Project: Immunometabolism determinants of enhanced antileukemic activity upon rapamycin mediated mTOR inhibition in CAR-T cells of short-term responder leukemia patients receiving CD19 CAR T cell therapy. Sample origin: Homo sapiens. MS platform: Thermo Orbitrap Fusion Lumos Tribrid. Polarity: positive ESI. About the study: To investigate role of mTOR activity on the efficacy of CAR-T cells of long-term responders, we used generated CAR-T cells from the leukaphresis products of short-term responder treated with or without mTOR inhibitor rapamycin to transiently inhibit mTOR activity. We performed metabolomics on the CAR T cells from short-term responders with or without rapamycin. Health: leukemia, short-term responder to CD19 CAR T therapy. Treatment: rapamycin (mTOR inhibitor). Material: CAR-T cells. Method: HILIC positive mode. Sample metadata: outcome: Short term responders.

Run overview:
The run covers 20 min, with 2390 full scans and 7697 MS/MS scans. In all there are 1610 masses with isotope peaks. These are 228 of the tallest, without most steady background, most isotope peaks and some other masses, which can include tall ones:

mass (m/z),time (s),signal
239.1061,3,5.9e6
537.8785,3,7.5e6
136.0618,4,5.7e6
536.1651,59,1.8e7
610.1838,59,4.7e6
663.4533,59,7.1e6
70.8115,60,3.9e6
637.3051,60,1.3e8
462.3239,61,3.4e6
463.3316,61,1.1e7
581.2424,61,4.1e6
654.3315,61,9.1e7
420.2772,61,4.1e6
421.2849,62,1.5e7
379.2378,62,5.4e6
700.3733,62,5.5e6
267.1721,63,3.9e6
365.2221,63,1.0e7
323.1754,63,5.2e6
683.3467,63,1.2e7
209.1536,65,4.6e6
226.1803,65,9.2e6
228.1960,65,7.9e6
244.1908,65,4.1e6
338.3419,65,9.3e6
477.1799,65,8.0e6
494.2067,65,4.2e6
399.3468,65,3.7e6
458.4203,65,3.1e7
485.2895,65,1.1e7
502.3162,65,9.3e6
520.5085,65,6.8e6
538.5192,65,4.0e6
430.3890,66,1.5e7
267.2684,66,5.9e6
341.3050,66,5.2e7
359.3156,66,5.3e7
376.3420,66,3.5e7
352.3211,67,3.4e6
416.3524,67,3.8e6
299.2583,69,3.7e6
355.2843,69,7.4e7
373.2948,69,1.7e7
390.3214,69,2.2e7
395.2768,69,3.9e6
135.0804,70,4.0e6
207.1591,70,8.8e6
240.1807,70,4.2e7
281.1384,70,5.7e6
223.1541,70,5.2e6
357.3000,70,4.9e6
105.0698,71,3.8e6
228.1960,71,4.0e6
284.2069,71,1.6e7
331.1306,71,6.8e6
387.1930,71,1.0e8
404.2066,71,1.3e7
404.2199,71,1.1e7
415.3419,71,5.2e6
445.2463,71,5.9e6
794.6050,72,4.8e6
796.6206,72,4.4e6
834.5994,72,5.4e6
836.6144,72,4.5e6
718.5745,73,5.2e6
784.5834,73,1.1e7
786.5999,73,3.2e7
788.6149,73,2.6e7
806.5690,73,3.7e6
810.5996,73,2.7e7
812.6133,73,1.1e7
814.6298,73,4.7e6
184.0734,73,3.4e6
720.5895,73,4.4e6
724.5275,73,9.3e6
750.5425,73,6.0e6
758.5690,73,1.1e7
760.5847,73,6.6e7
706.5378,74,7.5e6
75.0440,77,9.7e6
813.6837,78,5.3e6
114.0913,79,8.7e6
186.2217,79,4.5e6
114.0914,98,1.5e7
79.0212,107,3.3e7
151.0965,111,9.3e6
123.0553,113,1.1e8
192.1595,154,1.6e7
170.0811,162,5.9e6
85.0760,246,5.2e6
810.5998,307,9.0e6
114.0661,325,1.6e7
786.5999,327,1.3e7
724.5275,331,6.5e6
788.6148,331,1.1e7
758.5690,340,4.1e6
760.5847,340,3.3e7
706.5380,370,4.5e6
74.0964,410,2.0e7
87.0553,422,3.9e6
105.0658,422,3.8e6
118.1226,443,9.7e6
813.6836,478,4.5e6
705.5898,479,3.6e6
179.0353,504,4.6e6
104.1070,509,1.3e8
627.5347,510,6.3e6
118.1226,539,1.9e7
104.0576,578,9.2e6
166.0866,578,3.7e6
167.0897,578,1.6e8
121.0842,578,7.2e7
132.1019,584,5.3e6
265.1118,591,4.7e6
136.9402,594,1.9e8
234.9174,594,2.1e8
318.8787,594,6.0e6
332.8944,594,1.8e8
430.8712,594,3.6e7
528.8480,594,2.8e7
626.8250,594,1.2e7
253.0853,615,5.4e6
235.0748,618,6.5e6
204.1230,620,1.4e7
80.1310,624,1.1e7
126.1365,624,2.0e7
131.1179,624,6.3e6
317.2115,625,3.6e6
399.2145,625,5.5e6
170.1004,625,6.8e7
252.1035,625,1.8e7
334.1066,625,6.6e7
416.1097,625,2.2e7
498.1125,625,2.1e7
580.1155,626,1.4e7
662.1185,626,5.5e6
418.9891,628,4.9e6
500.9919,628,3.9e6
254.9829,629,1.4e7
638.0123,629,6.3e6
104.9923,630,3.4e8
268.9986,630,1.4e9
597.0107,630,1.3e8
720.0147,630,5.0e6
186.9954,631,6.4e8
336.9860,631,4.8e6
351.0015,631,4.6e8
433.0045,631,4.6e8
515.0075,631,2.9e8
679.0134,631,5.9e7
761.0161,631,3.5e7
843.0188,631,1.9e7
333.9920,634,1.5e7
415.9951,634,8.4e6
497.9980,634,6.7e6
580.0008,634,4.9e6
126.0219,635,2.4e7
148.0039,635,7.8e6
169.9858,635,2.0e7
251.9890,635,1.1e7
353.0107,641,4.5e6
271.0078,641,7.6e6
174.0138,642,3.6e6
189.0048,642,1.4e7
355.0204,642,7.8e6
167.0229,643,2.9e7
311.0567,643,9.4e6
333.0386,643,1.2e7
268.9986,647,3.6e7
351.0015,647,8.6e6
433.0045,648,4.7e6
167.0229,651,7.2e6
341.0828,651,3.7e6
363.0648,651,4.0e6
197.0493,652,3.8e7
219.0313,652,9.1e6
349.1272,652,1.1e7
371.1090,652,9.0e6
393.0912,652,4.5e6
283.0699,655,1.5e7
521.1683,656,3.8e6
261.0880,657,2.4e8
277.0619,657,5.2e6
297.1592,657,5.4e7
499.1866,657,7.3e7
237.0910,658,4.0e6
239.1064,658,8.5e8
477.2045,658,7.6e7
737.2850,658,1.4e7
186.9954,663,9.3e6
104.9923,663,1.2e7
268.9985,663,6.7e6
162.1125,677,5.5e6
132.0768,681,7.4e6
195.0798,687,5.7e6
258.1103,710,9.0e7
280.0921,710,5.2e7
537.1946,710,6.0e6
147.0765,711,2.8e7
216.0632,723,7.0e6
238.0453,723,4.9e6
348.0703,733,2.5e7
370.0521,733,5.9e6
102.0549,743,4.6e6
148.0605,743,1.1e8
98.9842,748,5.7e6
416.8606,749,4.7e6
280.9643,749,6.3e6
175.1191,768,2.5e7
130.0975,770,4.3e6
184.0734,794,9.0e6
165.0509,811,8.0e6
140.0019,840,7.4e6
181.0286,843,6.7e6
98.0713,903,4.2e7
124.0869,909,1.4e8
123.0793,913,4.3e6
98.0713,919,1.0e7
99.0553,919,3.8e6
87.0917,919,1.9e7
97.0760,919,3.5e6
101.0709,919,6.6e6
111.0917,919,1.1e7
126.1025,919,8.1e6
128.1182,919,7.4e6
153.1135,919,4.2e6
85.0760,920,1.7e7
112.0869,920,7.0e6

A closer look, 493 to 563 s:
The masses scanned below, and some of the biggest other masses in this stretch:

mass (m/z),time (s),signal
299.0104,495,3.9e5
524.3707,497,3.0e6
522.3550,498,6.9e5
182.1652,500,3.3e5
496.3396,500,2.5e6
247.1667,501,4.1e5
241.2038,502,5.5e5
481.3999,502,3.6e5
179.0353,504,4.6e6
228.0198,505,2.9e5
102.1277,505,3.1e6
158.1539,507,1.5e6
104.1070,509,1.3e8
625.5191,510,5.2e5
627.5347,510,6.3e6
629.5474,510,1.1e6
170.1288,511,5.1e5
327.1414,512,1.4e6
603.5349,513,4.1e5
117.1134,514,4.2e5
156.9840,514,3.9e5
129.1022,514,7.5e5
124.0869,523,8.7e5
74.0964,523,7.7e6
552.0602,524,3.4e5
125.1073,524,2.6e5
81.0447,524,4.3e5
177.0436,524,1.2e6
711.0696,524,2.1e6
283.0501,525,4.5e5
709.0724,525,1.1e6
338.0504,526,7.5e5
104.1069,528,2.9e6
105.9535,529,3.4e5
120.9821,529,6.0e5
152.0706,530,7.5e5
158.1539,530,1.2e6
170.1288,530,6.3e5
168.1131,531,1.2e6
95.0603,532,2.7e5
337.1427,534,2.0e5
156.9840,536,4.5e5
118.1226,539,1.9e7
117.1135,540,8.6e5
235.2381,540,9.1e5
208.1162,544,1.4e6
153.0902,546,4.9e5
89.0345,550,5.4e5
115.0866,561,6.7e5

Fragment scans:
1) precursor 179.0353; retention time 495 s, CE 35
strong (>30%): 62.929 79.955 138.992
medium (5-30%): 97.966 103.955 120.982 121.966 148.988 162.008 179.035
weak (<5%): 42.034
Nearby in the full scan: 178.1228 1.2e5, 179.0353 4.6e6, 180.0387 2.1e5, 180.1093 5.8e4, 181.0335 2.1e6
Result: Reads as inorganic or metal-containing ion. This scan alone may not settle the call. Estimated probability 0.78.

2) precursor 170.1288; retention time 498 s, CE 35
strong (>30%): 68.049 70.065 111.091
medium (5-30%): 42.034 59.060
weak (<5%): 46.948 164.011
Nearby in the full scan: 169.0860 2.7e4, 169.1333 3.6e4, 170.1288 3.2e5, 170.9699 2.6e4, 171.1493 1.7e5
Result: Likely formula C8H15N3O ([M+H]+, ion C8H16N3O+). Estimated probability 0.84.
Annotated peaks:
- 111.091 C6H11N2+ (loss of C2H5NO)
- 70.065 C4H8N+
- 68.049 C4H6N+
- 59.060 C2H7N2+
- 42.034 C2H4N+

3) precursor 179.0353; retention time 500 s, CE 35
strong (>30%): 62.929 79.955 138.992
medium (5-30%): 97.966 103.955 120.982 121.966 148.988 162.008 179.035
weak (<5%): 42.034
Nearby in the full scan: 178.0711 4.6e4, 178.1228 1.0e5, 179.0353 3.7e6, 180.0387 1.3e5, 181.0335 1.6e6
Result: Reads as inorganic or metal-containing ion. This scan alone may not settle the call. Estimated probability 0.78.

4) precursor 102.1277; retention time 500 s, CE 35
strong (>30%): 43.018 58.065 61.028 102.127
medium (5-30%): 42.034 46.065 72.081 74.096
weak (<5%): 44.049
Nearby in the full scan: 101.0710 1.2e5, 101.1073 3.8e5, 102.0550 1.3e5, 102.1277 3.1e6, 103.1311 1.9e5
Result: The ion is C6H16N+.

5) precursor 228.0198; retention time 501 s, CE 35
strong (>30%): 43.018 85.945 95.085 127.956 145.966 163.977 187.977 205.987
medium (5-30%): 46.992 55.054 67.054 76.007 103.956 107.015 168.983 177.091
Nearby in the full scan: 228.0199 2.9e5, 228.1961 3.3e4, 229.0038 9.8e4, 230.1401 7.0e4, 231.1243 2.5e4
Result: No annotation.

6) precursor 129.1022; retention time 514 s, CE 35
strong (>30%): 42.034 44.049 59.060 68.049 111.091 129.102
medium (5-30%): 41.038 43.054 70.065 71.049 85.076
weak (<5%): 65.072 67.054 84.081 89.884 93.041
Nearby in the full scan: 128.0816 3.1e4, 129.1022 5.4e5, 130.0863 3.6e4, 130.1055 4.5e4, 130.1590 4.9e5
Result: Likely formula C6H12N2O ([M+H]+, ion C6H13N2O+). Estimated probability 0.83.
Annotated peaks:
- 129.102 precursor
- 111.091 C6H11N2+ (loss of H2O)
- 85.076 C4H9N2+ (loss of C2H4O)
- 84.081 C5H10N+ (loss of CH3NO)
- 71.049 C4H7O+ (loss of C2H6N2)
- 70.065 C4H8N+ (loss of C2H5NO)
- 68.049 C4H6N+ (loss of C2H7NO)
- 67.054 C5H7+ (loss of CH6N2O)
- 59.060 C2H7N2+ (loss of C4H6O)
- 44.049 C2H6N+ (loss of C4H7NO)
- 43.054 C3H7+ (loss of C3H6N2O)
- 42.034 C2H4N+ (loss of C4H9NO)
- 41.038 C3H5+ (loss of C3H8N2O)
Ranked candidates for C6H12N2O [M+H]+:
- CC1=NC(C)CC(O)N1 (in silico) (0.10)
- N-ethenyl-2-hydroxy-N'-methylpropanimidamide, C=CNC(=NC)C(C)O (0.04)
- something else (0.86)

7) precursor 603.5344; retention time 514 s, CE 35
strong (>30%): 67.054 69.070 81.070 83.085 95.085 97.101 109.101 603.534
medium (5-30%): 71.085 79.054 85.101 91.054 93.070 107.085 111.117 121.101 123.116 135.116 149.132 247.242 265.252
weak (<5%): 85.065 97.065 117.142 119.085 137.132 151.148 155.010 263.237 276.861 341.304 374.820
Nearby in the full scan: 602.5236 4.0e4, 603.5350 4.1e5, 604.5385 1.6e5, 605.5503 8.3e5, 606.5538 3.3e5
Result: Likely formula C39H72O5 ([M+H-H2O]+, ion C39H71O4+). Estimated probability 0.94. Class: Glycerolipids.
Annotated peaks:
- 603.534 precursor
- 341.304 C21H41O3+
- 265.252 C18H33O+
- 263.237 C18H31O+
- 247.242 C18H31+
- 149.132 C11H17+
- 137.132 C10H17+
- 135.116 C10H15+
- 123.116 C9H15+
- 121.101 C9H13+
- 111.117 C8H15+
- 109.101 C8H13+
- 107.085 C8H11+
- 97.101 C7H13+
- 97.065 C6H9O+
- 95.085 C7H11+
- 93.070 C7H9+
- 91.054 C7H7+
- 85.101 C6H13+
- 85.065 C5H9O+
- 83.085 C6H11+
- 81.070 C6H9+
- 79.054 C6H7+
- 71.085 C5H11+
- 69.070 C5H9+
- 67.054 C5H7+

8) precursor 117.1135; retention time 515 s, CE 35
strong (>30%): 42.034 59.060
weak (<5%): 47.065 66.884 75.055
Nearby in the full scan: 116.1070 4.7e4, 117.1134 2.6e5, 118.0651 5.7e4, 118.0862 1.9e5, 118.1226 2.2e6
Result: The ion is C4H13N4+. Estimated probability 0.98.
Annotated peaks:
- 59.060 C2H7N2+ (loss of C2H6N2)
- 42.034 C2H4N+ (loss of C2H9N3)

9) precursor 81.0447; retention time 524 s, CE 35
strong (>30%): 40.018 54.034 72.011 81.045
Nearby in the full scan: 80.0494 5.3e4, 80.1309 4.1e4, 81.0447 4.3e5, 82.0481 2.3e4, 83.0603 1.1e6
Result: The ion is C4H5N2+. Estimated probability 0.99.
Annotated peaks:
- 81.045 precursor
- 54.034 C3H4N+ (loss of HCN)
- 40.018 C2H2N+ (loss of C2H3N)

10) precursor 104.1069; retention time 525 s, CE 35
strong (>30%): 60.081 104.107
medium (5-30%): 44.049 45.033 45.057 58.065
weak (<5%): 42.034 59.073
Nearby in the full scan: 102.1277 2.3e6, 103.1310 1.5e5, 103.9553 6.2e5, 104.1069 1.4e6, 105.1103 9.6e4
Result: [M]+ of Choline (C5H14NO); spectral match. C[N+](C)(C)CCO.
Annotated peaks:
- 104.107 precursor
- 60.081 C3H10N+ protonated trimethylamine
- 58.065 C3H8N+ dimethyliminium
- 45.033 C2H5O+ (loss of C3H9N)
- 44.049 C2H6N+ (loss of C3H8O)
- 42.034 C2H4N+

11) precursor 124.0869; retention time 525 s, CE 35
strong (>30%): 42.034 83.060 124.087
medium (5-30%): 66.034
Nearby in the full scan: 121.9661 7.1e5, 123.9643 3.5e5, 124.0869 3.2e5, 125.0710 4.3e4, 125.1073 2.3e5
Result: The ion is C6H10N3+. Estimated probability 0.98.
Annotated peaks:
- 124.087 precursor
- 83.060 C4H7N2+ (loss of C2H3N)
- 66.034 C4H4N+ (loss of C2H6N2)
- 42.034 C2H4N+ (loss of C4H6N2)

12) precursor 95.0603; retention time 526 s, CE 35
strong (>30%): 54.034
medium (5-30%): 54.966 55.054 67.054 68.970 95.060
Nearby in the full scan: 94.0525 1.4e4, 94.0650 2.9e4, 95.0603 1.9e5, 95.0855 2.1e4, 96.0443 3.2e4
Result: The ion is C5H7N2+. May be an in-source fragment. Estimated probability 1.00.
Annotated peaks:
- 95.060 precursor
- 55.054 C4H7+ (loss of CN2)
- 54.034 C3H4N+ (loss of C2H3N)

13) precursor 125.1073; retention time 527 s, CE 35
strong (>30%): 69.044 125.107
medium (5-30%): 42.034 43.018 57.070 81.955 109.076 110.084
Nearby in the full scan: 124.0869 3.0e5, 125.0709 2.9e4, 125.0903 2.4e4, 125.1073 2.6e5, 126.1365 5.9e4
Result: The ion is C7H13N2+. Estimated probability 1.00. Class: Azoles.
Annotated peaks:
- 125.107 precursor
- 109.076 C6H9N2+ (loss of CH4)
- 69.044 C3H5N2+ (loss of C4H8)
- 57.070 C4H9+ (loss of C3H4N2)
- 42.034 C2H4N+ (loss of C5H9N)

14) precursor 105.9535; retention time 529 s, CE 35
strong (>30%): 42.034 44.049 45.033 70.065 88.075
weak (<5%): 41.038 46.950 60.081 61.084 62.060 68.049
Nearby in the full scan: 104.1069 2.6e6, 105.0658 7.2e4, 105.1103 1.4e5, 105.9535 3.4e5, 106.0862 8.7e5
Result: Not annotated. The spectrum may be mixed.

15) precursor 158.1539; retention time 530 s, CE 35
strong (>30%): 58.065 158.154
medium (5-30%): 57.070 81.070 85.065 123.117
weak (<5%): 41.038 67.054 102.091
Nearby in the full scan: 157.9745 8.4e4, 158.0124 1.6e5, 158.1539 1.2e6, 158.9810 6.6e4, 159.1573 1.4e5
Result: [M+H]+ of C9H19NO; a weak lead is 2,2,6,6-Tetramethyl-4-piperidinol, CC1(C)CC(O)CC(C)(C)N1 or something close to it. Estimated probability 0.52.
Annotated peaks:
- 158.154 precursor
- 123.117 C9H15+ (loss of H2O + NH3)
- 85.065 C5H9O+ (loss of C4H11N)
- 81.070 C6H9+
- 58.065 C3H8N+
- 57.070 C4H9+
Ranked candidates for C9H19NO [M+H]+:
- 2,2,6,6-Tetramethyl-4-piperidinol, CC1(C)CC(O)CC(C)(C)N1 (0.44)
- something else (0.56)

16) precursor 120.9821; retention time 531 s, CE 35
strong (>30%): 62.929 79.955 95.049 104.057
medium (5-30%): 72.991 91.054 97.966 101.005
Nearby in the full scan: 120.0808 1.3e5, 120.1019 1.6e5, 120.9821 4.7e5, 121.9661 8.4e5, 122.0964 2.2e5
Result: Reads as inorganic or metal-containing ion. Estimated probability 0.80.

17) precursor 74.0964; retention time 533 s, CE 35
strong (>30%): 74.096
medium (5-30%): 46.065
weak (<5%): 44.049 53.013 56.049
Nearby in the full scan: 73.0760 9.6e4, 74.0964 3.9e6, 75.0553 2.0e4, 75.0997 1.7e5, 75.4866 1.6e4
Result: The ion is C4H12N+. May be an in-source fragment. Estimated probability 1.00.
Annotated peaks:
- 74.096 precursor
- 46.065 C2H8N+ (loss of C2H4)
- 44.049 C2H6N+ (loss of C2H6)

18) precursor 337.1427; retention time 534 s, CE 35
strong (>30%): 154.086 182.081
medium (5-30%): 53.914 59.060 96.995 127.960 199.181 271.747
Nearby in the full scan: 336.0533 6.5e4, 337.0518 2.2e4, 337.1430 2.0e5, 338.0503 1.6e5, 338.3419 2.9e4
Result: Best ion formula, uncertain: C13H25N2O6S+. Estimated probability 0.74.
Annotated peaks:
- 199.181 C11H23N2O+
- 182.081 C9H12NO3+
- 154.086 C8H12NO2+
- 96.995 CH5O3S+
- 59.060 C2H7N2+

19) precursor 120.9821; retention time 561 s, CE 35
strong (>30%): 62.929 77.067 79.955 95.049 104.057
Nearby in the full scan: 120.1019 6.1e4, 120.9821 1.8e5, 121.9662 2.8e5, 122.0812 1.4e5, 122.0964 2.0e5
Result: Reads as inorganic or metal-containing ion. Estimated probability 0.80.

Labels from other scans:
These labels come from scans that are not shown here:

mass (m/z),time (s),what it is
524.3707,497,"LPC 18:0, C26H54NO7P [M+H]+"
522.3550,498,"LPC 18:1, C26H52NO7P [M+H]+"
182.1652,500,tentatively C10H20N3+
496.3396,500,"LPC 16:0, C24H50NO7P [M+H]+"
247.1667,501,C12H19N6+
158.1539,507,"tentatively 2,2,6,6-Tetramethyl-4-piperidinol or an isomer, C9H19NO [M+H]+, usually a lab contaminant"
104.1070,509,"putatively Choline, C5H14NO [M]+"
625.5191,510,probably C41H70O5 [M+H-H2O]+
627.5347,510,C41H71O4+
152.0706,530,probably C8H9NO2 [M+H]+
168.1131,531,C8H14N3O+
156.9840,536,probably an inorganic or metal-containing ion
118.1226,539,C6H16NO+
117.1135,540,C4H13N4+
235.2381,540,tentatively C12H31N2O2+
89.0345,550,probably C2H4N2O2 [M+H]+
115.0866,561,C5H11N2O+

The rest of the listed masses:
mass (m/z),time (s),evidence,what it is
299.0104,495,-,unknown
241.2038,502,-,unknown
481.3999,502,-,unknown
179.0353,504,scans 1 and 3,probably an inorganic or metal-containing ion
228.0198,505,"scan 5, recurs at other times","unknown (perhaps background, or a peak's tail)"
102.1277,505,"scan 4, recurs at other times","probably C6H16N+ (perhaps background, or a peak's tail)"
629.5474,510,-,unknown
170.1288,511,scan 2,probably C8H15N3O [M+H]+
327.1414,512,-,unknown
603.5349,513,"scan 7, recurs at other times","probably C39H72O5 [M+H-H2O]+ (perhaps background, or a peak's tail)"
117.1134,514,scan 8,C4H13N4+
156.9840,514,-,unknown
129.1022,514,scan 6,probably C6H12N2O [M+H]+
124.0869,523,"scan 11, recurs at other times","C6H10N3+ (perhaps background, or a peak's tail)"
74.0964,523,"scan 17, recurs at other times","C4H12N+ (perhaps background, or a peak's tail)"
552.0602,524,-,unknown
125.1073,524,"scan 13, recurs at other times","C7H13N2+ (perhaps background, or a peak's tail)"
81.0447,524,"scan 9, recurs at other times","C4H5N2+ (perhaps background, or a peak's tail)"
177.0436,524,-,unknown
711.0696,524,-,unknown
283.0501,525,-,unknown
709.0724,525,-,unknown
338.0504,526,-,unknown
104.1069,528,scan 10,"putatively Choline, C5H14NO [M]+"
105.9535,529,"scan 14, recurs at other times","unknown (perhaps background, or a peak's tail)"
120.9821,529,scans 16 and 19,probably an inorganic or metal-containing ion
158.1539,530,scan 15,"tentatively 2,2,6,6-Tetramethyl-4-piperidinol or an isomer, C9H19NO [M+H]+, usually a lab contaminant"
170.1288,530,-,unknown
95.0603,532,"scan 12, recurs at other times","C5H7N2+ (perhaps background, or a peak's tail)"
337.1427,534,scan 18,tentatively C13H25N2O6S+
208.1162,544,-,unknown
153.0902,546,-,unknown